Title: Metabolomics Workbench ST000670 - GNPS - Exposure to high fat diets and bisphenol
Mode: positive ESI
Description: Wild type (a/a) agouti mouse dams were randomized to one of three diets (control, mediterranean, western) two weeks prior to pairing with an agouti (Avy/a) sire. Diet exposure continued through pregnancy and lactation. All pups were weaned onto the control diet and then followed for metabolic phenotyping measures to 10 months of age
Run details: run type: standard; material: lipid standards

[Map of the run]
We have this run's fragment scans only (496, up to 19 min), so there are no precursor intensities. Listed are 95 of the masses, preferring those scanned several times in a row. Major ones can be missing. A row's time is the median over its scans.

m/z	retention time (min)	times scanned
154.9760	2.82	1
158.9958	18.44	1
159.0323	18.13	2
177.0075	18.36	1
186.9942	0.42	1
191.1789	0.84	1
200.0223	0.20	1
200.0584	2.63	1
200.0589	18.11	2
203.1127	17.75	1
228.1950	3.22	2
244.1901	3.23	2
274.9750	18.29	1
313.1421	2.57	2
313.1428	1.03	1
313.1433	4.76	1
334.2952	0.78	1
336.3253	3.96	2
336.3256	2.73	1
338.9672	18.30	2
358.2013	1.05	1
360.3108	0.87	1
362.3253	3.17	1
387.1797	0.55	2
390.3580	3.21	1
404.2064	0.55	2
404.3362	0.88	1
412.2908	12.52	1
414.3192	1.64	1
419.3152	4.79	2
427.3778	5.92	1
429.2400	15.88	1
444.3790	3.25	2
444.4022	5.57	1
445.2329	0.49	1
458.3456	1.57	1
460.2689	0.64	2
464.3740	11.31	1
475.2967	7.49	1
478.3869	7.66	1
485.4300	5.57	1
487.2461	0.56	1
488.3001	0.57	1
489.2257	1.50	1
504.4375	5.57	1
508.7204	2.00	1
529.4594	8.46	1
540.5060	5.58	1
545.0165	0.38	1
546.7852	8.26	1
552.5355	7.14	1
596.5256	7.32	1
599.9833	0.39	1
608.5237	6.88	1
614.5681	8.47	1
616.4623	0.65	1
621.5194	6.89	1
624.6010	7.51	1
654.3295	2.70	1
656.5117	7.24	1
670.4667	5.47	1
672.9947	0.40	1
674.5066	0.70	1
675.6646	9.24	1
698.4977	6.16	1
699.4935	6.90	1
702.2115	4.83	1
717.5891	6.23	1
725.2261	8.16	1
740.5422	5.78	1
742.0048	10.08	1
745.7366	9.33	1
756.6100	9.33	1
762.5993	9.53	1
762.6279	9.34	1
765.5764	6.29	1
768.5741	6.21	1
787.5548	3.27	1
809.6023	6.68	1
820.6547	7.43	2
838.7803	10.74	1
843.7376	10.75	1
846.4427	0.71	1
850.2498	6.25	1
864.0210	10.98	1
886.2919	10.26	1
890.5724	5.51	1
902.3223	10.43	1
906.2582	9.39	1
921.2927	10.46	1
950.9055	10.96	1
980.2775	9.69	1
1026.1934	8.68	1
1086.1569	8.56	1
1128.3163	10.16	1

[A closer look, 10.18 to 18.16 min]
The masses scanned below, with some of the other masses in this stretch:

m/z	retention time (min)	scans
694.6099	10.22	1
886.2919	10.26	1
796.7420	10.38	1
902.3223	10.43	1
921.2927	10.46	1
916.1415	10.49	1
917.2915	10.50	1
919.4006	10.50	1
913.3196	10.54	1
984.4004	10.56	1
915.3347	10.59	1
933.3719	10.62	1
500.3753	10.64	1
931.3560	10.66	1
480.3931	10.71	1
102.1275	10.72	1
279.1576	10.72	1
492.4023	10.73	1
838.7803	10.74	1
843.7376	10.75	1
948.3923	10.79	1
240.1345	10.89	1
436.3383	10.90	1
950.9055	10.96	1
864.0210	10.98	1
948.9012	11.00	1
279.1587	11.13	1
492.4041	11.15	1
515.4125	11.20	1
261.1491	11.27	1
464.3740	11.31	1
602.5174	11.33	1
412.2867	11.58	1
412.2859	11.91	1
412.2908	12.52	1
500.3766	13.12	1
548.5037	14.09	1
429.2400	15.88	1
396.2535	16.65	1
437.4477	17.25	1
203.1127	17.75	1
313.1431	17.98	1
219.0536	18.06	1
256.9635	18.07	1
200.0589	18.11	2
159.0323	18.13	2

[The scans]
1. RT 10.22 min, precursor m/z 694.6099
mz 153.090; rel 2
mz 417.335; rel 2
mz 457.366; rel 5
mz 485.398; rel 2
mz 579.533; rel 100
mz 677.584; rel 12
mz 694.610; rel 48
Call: Precursor loses NH3 to 677.584. Tentative formulas, best first: C46H80NO3+, score 0.73. Top candidate: [M+NH4]+ of C46H76O3.

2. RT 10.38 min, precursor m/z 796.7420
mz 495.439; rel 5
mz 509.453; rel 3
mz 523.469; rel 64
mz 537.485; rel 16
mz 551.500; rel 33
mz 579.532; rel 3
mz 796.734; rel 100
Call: C49H98NO6+; most likely C49H94O6 as [M+NH4]+. No structure assigned. Likely class: Glycerolipids.

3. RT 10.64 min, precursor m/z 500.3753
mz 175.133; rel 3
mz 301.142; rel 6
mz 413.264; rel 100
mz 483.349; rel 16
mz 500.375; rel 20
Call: Precursor loses NH3 to 483.349. Tentative formulas, best first: C31H50NO4+, score 0.32.

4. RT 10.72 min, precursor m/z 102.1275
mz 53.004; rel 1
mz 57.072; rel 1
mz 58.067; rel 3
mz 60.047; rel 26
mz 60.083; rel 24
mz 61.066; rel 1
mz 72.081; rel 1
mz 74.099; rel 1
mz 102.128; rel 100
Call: Best ion formula, uncertain: C6H16N+.

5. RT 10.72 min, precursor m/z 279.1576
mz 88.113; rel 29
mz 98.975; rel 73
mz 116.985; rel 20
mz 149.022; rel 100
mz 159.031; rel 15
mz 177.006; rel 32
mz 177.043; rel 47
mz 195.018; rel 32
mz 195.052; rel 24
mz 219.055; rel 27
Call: C16H23O4+; most likely C16H22O4 as [M+H]+. No structure assigned. Much of the strong signal is not assigned to this ion.

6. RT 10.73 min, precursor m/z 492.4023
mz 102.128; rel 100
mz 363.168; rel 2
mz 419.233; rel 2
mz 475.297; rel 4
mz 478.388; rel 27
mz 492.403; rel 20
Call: Best ion formula, uncertain: C30H54NO4+.

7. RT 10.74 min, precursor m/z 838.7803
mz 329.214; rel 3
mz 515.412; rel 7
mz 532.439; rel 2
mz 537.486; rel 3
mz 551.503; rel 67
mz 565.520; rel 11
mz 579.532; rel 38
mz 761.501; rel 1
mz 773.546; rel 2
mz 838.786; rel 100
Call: triacylglycerol; TG 49:0; C52H100O6; [M+NH4]+. Sum composition; the individual chains are not resolved.

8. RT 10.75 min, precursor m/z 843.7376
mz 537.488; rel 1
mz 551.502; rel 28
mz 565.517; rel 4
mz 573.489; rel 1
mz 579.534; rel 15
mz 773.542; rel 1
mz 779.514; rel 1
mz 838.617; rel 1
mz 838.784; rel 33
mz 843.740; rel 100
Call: Comes out with scan 7, and together they fit one molecule, C52H100O6, as [M+NH4]+ there and [M+Na]+ here. The ion is then C52H100NaO6+.

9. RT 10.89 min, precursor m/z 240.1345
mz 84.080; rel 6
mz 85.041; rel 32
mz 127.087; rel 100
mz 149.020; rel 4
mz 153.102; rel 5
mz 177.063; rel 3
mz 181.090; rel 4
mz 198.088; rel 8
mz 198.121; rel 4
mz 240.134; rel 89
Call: By mass alone: 85.041 C3H5N2O+, 84.080 C5H10N+. Tentative formulas, best first: C11H18N3O3+, score 0.19.

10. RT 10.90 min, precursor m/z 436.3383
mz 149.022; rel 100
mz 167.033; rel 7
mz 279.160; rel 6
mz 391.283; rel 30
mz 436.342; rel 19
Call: Precursor loses C2H7N to 391.283. C26H46NO4+; most likely C26H42O4 as [M+NH4]+. No structure assigned. Likely class: Benzene and substituted derivatives. A better scan would help confirm this.

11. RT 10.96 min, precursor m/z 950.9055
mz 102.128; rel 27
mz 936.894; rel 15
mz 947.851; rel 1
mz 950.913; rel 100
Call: Best ion formula, uncertain: C60H120NO6+. A better scan would help confirm this.

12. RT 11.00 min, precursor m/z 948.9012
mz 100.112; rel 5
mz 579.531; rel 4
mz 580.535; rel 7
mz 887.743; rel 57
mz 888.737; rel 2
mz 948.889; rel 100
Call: Best ion formula, uncertain: C60H118NO6+. A better scan would help confirm this.

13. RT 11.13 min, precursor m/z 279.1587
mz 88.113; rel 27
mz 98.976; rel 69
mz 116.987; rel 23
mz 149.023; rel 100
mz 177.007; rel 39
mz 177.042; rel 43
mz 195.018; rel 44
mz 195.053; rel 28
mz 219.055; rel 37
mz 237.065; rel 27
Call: C16H23O4+; most likely C16H22O4 as [M+H]+. No structure assigned. Much of the strong signal is not assigned to this ion.

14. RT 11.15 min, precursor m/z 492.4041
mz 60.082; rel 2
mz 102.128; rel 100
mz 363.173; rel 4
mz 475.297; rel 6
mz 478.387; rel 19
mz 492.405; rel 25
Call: Best ion formula, uncertain: C30H54NO4+.

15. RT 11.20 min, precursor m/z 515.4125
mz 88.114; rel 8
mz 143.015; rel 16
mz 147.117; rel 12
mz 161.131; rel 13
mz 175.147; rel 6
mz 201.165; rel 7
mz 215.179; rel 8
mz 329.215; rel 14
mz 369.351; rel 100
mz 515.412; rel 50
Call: By mass alone: 147.117 C11H15+. Tentative formulas, best first: C30H59O4S+, score 0.67. Top candidate: [M+H]+ of C30H58O4S.

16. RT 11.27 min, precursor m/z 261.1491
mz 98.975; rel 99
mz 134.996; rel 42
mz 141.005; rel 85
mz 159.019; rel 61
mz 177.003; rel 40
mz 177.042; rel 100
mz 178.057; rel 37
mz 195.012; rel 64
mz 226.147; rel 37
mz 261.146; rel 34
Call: Best ion formula, uncertain: C16H21O3+. Another ion of the same compound would help confirm this. Much of the strong signal is not assigned to this ion.

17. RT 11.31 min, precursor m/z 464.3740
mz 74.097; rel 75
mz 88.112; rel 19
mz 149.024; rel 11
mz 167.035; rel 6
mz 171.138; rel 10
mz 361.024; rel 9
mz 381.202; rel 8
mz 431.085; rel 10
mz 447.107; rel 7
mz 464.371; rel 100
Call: By mass alone: 88.112 C5H14N+, 74.097 C4H12N+. Tentative formulas, best first: C28H50NO4+, score 0.47.

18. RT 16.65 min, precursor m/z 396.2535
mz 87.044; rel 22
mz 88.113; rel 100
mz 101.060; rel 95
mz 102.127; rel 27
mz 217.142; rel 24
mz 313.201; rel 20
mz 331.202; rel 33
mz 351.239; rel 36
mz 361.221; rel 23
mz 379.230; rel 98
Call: By mass alone: 102.127 C6H16N+, 87.044 C4H7O2+.

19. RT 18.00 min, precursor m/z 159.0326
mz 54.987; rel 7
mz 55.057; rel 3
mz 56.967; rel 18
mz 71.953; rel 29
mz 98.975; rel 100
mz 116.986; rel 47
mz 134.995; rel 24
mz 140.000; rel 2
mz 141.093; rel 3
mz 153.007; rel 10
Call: Likely inorganic or metal-containing ion.

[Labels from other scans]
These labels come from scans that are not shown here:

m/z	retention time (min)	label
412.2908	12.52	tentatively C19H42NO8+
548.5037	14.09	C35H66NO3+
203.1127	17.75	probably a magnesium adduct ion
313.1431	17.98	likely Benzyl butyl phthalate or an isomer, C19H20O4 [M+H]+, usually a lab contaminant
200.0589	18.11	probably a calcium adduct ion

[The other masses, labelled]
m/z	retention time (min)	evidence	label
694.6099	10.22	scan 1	unknown
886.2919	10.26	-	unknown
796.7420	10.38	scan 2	probably C49H94O6 [M+NH4]+
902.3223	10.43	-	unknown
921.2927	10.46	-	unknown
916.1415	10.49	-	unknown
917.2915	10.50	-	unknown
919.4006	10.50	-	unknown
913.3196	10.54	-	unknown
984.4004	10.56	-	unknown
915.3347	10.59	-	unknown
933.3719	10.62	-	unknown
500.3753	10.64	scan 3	unknown
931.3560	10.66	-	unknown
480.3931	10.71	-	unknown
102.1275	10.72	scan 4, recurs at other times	tentatively C6H16N+ (perhaps background, or a peak's tail)
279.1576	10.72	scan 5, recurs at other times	probably C16H22O4 [M+H]+ (the spectrum may be mixed) (perhaps background, or a peak's tail)
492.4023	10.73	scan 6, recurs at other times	tentatively C30H54NO4+ (perhaps background, or a peak's tail)
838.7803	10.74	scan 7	TG 49:0, C52H100O6 [M+NH4]+
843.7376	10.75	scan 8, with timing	probably [M+Na]+ of the molecule that gives 838.7803 (TG 49:0)
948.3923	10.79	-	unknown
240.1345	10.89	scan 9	unknown
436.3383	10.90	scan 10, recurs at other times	probably C26H42O4 [M+NH4]+ (perhaps background, or a peak's tail)
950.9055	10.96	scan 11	tentatively C60H120NO6+
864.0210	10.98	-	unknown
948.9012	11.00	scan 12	tentatively C60H118NO6+
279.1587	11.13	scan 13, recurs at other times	probably C16H22O4 [M+H]+ (the spectrum may be mixed) (perhaps background, or a peak's tail)
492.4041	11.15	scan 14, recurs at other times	tentatively C30H54NO4+ (perhaps background, or a peak's tail)
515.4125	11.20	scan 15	unknown
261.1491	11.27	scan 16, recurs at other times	tentatively C16H21O3+ (the spectrum may be mixed) (perhaps background, or a peak's tail)
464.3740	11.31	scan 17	unknown
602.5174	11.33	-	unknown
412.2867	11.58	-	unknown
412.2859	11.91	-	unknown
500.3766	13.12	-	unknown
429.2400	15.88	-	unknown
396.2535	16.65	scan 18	unknown
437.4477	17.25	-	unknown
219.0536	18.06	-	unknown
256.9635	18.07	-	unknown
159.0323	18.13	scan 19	probably an inorganic or metal-containing ion

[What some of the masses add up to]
- At 10.74 min, 2 masses probably come from one molecule, TG 49:0 (C52H100O6): 838.7803 [M+NH4]+ and 843.7376 [M+Na]+.